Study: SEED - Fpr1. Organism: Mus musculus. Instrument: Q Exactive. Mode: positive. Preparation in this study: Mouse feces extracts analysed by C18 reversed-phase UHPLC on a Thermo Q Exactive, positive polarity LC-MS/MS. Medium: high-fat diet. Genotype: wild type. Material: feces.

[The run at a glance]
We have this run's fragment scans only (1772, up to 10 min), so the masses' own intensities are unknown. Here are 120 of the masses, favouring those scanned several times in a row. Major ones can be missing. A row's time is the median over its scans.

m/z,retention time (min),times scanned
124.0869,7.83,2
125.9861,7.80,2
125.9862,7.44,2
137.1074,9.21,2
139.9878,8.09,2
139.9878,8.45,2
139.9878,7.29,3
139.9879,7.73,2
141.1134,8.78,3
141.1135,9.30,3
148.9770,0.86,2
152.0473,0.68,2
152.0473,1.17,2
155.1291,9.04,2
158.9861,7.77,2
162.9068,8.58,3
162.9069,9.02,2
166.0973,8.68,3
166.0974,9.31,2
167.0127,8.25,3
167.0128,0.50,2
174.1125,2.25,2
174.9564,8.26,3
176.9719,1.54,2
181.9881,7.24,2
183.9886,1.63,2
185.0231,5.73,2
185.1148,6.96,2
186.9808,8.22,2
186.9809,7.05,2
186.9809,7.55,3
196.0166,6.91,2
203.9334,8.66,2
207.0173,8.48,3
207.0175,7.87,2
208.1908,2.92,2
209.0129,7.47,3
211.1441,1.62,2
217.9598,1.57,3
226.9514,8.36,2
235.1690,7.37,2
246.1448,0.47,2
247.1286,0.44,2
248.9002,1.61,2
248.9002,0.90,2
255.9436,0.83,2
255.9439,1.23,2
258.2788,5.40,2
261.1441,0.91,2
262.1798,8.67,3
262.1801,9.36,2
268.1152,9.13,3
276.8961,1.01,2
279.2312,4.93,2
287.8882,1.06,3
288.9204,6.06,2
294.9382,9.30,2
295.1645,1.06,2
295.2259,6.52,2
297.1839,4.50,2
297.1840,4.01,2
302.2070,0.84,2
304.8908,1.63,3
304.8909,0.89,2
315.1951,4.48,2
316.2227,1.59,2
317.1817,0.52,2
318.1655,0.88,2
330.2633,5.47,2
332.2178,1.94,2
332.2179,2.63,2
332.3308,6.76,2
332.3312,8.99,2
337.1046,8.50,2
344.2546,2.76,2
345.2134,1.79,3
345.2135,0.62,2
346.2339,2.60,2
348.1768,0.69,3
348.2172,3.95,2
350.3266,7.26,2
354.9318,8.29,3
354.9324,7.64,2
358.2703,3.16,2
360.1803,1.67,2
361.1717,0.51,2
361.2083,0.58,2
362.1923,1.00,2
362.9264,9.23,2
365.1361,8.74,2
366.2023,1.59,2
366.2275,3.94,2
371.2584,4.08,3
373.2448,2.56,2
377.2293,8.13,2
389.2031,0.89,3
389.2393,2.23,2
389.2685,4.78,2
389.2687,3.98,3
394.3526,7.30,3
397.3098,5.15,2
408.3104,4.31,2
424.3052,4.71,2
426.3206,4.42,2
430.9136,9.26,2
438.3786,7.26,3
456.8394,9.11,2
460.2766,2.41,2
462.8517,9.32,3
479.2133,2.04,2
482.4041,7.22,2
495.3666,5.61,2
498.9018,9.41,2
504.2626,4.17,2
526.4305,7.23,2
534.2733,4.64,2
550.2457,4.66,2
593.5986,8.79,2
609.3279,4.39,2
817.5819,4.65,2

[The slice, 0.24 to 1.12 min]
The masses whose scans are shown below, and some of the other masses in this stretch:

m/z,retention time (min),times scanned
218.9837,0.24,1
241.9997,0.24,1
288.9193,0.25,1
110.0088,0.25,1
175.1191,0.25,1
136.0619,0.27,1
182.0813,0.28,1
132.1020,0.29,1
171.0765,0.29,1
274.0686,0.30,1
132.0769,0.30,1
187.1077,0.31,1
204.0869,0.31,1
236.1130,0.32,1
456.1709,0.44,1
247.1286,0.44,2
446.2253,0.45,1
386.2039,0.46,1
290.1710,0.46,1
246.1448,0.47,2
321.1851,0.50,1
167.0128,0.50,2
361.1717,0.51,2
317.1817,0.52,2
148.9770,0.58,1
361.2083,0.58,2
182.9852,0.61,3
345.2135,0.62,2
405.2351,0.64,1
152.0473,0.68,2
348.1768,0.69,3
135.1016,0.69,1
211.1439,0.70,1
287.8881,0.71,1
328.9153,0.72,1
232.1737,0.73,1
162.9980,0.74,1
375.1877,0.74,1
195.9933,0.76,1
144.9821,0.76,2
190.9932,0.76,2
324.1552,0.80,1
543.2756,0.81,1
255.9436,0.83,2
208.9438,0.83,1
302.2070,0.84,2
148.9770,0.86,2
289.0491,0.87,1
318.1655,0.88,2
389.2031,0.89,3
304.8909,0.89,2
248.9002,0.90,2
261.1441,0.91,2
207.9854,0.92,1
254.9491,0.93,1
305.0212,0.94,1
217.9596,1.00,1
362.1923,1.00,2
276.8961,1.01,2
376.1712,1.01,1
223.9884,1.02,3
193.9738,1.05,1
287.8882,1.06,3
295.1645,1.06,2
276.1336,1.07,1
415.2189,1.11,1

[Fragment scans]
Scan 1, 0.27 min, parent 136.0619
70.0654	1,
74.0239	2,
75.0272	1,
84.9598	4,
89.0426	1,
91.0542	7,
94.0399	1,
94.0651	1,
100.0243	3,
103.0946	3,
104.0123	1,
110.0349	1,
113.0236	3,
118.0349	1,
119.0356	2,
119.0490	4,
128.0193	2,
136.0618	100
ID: Best ion formula, uncertain: C5H6N5+.

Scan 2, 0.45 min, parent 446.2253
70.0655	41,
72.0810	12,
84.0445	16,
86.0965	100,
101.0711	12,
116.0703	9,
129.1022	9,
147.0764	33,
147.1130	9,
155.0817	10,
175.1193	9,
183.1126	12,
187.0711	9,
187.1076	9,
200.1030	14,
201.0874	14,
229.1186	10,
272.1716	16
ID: Low-mass fragments fit 155.0817 C7H11N2O2+, 147.1130 C6H15N2O2+, 147.0764 C5H11N2O3+, 129.1022 C6H13N2O+, 116.0703 C5H10NO2+, 101.0711 C4H9N2O+, 86.0965 C5H12N+, 84.0445 C4H6NO+, 72.0810 C4H10N+, 70.0655 C4H8N+. Often a marker: 86.0965 (leucine or isoleucine immonium), 84.0445 (glutamate or glutamine fragment), 70.0655 (proline immonium); isomers are possible.

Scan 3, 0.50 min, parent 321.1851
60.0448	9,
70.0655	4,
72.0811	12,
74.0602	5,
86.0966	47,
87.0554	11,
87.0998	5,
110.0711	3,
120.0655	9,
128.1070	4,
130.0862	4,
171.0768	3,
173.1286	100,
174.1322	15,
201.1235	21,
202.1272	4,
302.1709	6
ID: Ranked ion formulas (unconfirmed): C14H29N2O4S+ 0.39. Low-mass fragments fit 173.1286 C8H17N2O2+, 120.0655 C4H10NO3+, 87.0554 C3H7N2O+, 86.0966 C5H12N+, 74.0602 C3H8NO+, 72.0811 C4H10N+, 60.0448 C2H6NO+. Often a marker: 86.0966 (leucine or isoleucine immonium); isomers are possible.

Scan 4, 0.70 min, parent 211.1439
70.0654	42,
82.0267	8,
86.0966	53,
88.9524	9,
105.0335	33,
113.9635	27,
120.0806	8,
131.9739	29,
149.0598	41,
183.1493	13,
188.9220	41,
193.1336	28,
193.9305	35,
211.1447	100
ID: Tentatively Cyclo(proline-leucine), CC(C)CC1NC(=O)C2CCCN2C1=O or a related isomer (C11H18N2O2, [M+H]+).

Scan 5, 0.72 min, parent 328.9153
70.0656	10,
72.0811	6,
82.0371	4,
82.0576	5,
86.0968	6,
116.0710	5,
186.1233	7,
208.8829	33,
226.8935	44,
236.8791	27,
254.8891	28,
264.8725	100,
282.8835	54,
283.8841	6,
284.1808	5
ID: Likely inorganic or metal-containing ion. (p = 0.80)

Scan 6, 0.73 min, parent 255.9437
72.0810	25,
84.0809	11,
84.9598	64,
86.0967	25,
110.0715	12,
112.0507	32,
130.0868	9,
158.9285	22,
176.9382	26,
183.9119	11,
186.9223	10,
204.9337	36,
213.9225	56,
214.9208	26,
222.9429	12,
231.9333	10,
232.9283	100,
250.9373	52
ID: Likely inorganic or metal-containing ion. (p = 0.80)

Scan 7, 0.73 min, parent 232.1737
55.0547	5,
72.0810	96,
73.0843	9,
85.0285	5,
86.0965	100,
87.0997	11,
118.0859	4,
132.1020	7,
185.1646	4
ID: Tentatively ValylIsoleucine, CCC(C)C(NC(=O)C(N)C(C)C)C(=O)O or a related isomer (C11H22N2O3, [M+H]+). (p = 0.51) Likely class: Carboxylic acids and derivatives. What was isolated is the M+1 isotope of that ion.

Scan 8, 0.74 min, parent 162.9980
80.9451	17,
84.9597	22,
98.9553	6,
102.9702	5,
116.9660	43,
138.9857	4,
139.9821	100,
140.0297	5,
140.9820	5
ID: Likely inorganic or metal-containing ion. (p = 0.80)

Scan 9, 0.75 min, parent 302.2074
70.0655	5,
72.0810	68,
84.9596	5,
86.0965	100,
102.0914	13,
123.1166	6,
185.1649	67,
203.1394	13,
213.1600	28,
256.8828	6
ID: Tentatively Ile-Val-Ala, CCC(C)C(N)C(=O)NC(C(=O)NC(C)C(=O)O)C(C)C or a related isomer (C14H27N3O4, [M+H]+). (p = 0.51).
Chance of each structure for C14H27N3O4 [M+H]+:
- Ile-Val-Ala, CCC(C)C(N)C(=O)NC(C(=O)NC(C)C(=O)O)C(C)C 0.24
- Val-Ile-Ala, CCC(C)C(NC(=O)C(N)C(C)C)C(=O)NC(C)C(=O)O 0.04
- Leu-Val-Ala, CC(C)CC(N)C(=O)NC(C(=O)NC(C)C(=O)O)C(C)C 0.03
- something else 0.69
Assigned peaks:
- 213.1600 = C11H21N2O2+ (loss of C3H7NO2)
- 203.1394 = C9H19N2O3+ (loss of C5H9NO)
- 185.1649 = C10H21N2O+
- 123.1166 = C9H15+
- 102.0914 = C5H12NO+
- 86.0965 = C5H12N+
- 72.0810 = C4H10N+
- 70.0655 = C4H8N+

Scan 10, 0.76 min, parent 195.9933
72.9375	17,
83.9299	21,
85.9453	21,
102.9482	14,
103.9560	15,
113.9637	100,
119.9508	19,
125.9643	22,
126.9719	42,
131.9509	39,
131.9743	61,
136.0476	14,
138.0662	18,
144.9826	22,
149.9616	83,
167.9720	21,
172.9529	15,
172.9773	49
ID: Likely inorganic or metal-containing ion. (p = 0.80)

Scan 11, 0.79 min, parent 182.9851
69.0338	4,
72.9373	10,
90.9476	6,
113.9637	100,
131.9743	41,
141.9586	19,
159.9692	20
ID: Likely inorganic or metal-containing ion. (p = 0.80)

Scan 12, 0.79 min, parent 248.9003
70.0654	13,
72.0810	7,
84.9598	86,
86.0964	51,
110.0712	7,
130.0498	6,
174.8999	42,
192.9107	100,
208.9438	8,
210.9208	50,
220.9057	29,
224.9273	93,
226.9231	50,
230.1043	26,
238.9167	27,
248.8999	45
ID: Likely inorganic or metal-containing ion. (p = 0.80)

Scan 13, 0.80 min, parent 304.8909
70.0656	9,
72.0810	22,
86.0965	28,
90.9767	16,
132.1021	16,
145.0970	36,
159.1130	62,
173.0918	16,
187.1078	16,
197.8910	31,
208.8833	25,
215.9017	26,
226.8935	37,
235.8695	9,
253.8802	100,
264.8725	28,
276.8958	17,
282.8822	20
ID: Likely inorganic or metal-containing ion. (p = 0.80)

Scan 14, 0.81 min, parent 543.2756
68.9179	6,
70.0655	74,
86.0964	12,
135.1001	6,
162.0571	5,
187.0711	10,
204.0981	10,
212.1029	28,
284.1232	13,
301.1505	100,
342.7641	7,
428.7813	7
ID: Ion C23H39N6O9+, likely [M+H]+ of C23H38N6O9; structure open. (p = 0.87).
Assigned peaks:
- 284.1232 = C12H18N3O5+
- 212.1029 = C9H14N3O3+
- 204.0981 = C7H14N3O4+
- 187.0711 = C7H11N2O4+
- 86.0964 = C5H12N+
- 70.0655 = C4H8N+

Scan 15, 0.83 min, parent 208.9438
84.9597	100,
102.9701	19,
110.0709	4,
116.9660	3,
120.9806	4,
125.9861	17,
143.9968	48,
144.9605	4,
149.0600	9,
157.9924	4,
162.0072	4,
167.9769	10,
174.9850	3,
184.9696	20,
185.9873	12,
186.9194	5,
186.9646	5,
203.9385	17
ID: Likely inorganic or metal-containing ion. (p = 0.80)

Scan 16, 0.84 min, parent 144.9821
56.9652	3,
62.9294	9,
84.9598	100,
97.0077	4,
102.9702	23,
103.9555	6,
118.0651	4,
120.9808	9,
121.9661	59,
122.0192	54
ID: Likely inorganic or metal-containing ion. (p = 0.80)

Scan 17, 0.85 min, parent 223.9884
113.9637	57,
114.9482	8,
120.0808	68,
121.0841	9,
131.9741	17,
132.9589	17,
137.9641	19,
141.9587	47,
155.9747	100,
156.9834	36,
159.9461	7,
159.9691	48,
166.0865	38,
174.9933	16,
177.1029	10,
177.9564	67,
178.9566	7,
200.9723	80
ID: Likely inorganic or metal-containing ion. (p = 0.80)

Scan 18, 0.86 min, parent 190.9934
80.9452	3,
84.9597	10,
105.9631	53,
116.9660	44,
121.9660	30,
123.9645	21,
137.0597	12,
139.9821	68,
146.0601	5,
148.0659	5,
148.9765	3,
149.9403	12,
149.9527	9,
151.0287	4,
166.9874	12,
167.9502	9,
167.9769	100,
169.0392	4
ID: Likely inorganic or metal-containing ion. (p = 0.80)

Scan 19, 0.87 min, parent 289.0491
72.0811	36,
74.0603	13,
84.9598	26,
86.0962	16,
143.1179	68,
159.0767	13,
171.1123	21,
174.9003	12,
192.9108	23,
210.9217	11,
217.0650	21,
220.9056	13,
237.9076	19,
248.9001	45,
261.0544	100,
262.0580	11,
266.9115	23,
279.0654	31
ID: Precursor loses CO to 261.0544. Low-mass fragments fit 159.0767 C6H11N2O3+, 86.0962 C5H12N+, 74.0603 C3H8NO+, 72.0811 C4H10N+. Often a marker: 86.0962 (leucine or isoleucine immonium); isomers are possible.

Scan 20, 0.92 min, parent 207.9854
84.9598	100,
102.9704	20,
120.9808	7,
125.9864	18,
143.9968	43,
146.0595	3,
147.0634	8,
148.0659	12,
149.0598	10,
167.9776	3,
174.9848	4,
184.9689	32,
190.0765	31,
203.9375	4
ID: Likely calcium adduct ion: CaC6H6N3OS+. (p = 0.53)

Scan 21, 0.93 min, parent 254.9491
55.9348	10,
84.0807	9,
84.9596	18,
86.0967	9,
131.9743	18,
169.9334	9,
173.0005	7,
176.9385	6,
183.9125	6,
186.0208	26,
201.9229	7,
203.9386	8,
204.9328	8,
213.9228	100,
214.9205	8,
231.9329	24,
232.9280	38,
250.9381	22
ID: Likely inorganic or metal-containing ion. (p = 0.80)

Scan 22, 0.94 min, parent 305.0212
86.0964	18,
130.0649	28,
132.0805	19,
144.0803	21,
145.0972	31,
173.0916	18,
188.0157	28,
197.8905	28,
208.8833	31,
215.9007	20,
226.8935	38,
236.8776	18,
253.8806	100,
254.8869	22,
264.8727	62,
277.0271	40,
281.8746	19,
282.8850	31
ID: Likely iron adduct ion: FeC4H17N4O6S+. (p = 0.65)

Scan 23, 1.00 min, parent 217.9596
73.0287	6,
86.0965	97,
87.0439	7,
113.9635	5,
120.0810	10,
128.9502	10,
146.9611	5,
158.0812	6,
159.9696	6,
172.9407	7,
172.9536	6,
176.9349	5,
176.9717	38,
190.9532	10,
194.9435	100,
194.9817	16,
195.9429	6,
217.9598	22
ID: Likely salt cluster ion: C4H7NO3NaK2+. (p = 0.96)

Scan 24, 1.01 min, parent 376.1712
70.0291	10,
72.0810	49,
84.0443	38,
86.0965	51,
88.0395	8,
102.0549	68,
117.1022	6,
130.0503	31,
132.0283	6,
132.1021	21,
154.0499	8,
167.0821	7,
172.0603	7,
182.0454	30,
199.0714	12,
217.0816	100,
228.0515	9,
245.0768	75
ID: Ion C15H26N3O8+, likely [M+H]+ of C15H25N3O8; structure open. (p = 0.99).
Chance of each structure for C15H25N3O8 [M+H]+:
- Asp-Glu-Ile, CCC(C)C(NC(=O)C(CCC(=O)O)NC(=O)C(N)CC(=O)O)C(=O)O 0.09
- Asp-Glu-Leu, CC(C)CC(NC(=O)C(CCC(=O)O)NC(=O)C(N)CC(=O)O)C(=O)O 0.08
- something else 0.83
Assigned peaks:
- 245.0768 = C9H13N2O6+
- 217.0816 = C8H13N2O5+
- 199.0714 = C8H11N2O4+
- 182.0454 = C8H8NO4+
- 172.0603 = C7H10NO4+
- 167.0821 = C8H11N2O2+
- 154.0499 = C7H8NO3+
- 132.1021 = C6H14NO2+
- 132.0283 = C4H6NO4+
- 130.0503 = C5H8NO3+
- 117.1022 = C5H13N2O+
- 102.0549 = C4H8NO2+
- 88.0395 = C3H6NO2+
- 86.0965 = C5H12N+
- 84.0443 = C4H6NO+
- 72.0810 = C4H10N+
- 70.0291 = C3H4NO+

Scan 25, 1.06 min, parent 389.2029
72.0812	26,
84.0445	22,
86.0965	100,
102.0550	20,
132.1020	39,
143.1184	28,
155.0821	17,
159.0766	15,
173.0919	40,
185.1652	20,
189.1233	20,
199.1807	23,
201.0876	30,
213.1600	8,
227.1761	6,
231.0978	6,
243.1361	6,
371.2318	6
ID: Ion C16H29N4O7+, likely [M+H]+ of C16H28N4O7; structure open. A better scan would help confirm this. (p = 0.91).
Assigned peaks:
- 231.0978 = C9H15N2O5+
- 227.1761 = C12H23N2O2+
- 213.1600 = C11H21N2O2+
- 201.0876 = C8H13N2O4+
- 199.1807 = C11H23N2O+
- 189.1233 = C8H17N2O3+
- 185.1652 = C10H21N2O+
- 173.0919 = C7H13N2O3+
- 159.0766 = C6H11N2O3+
- 155.0821 = C7H11N2O2+
- 143.1184 = C7H15N2O+
- 132.1020 = C6H14NO2+
- 102.0550 = C4H8NO2+
- 86.0965 = C5H12N+
- 84.0445 = C4H6NO+
- 72.0812 = C4H10N+

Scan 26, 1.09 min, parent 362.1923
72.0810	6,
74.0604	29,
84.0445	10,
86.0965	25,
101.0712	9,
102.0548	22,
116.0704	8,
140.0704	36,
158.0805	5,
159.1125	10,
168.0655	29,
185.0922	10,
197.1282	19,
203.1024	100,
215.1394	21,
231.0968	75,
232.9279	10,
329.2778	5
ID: Ion C15H28N3O7+, likely [M+H]+ of C15H27N3O7; structure open. (p = 0.96). Likely class: Polypeptides.
Chance of each structure for C15H27N3O7 [M+H]+:
- Thr-Glu-Leu, CC(C)CC(NC(=O)C(CCC(=O)O)NC(=O)C(N)C(C)O)C(=O)O 0.25
- Thr-Glu-Ile, CCC(C)C(NC(=O)C(CCC(=O)O)NC(=O)C(N)C(C)O)C(=O)O 0.09
- something else 0.66
Assigned peaks:
- 231.0968 = C9H15N2O5+
- 215.1394 = C10H19N2O3+
- 203.1024 = C8H15N2O4+
- 197.1282 = C10H17N2O2+
- 185.0922 = C8H13N2O3+
- 168.0655 = C8H10NO3+
- 159.1125 = C7H15N2O2+
- 158.0805 = C7H12NO3+
- 140.0704 = C7H10NO2+
- 116.0704 = C5H10NO2+
- 102.0548 = C4H8NO2+
- 101.0712 = C4H9N2O+
- 86.0965 = C5H12N+
- 84.0445 = C4H6NO+
- 74.0604 = C3H8NO+
- 72.0810 = C4H10N+

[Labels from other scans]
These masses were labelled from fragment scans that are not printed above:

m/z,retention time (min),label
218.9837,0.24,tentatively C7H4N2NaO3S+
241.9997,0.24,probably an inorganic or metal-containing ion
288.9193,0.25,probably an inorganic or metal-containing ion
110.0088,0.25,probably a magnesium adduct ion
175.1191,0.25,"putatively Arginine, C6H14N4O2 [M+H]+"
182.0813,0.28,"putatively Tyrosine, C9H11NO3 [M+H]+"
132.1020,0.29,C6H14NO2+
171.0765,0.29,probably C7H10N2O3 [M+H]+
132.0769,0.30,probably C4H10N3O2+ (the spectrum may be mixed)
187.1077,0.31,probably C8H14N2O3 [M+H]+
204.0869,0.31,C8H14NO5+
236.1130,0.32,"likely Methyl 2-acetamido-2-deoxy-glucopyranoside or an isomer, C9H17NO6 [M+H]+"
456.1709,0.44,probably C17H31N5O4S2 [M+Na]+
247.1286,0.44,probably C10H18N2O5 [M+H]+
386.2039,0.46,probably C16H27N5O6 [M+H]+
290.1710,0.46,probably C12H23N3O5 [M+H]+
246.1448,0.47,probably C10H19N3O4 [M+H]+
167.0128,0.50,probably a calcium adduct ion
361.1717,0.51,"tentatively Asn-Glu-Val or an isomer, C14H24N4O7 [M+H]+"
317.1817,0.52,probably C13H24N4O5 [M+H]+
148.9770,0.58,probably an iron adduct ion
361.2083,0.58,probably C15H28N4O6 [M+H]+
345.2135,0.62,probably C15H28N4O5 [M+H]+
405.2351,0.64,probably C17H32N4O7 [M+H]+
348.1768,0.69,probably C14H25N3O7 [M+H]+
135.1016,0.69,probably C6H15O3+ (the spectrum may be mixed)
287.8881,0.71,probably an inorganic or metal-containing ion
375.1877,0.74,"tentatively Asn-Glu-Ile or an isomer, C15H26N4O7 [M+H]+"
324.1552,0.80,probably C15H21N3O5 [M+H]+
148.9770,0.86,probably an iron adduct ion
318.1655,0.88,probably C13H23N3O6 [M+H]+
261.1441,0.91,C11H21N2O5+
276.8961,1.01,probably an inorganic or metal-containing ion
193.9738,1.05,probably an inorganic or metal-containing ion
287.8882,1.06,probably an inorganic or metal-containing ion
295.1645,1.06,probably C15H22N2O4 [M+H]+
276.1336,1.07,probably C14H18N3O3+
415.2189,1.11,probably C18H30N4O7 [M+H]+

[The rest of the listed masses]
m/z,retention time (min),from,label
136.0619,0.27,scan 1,tentatively C5H6N5+
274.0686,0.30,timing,probably [M+K]+ of the molecule that gives 236.1130 (likely Methyl 2-acetamido-2-deoxy-glucopyranoside or an isomer)
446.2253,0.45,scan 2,unassigned
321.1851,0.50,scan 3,unassigned
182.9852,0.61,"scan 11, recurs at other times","probably an inorganic or metal-containing ion (perhaps background, or a peak's tail)"
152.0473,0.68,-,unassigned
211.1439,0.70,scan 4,"tentatively Cyclo(proline-leucine) or an isomer, C11H18N2O2 [M+H]+"
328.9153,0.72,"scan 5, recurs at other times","probably an inorganic or metal-containing ion (perhaps background, or a peak's tail)"
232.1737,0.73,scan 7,perhaps an isotope peak of C11H23N2O3+
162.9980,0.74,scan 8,probably an inorganic or metal-containing ion
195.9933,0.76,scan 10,probably an inorganic or metal-containing ion
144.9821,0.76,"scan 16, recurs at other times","probably an inorganic or metal-containing ion (perhaps background, or a peak's tail)"
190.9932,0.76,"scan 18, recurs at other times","probably an inorganic or metal-containing ion (perhaps background, or a peak's tail)"
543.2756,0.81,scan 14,probably C23H38N6O9 [M+H]+
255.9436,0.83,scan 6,probably an inorganic or metal-containing ion
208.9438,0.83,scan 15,probably an inorganic or metal-containing ion
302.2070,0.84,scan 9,"tentatively Ile-Val-Ala or an isomer, C14H27N3O4 [M+H]+"
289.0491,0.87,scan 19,unassigned
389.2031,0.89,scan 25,probably C16H28N4O7 [M+H]+
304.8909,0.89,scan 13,probably an inorganic or metal-containing ion
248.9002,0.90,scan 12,probably an inorganic or metal-containing ion
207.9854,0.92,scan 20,probably a calcium adduct ion
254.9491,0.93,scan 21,probably an inorganic or metal-containing ion
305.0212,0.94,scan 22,probably an iron adduct ion
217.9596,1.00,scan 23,probably a salt cluster ion
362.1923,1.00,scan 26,probably C15H27N3O7 [M+H]+
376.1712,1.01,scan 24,probably C15H25N3O8 [M+H]+
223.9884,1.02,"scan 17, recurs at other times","probably an inorganic or metal-containing ion (perhaps background, or a peak's tail)"

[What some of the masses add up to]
- At 0.32 min, 2 masses probably come from one molecule, likely Methyl 2-acetamido-2-deoxy-glucopyranoside or an isomer (C9H17NO6): 236.1130 [M+H]+ and 274.0686 [M+K]+.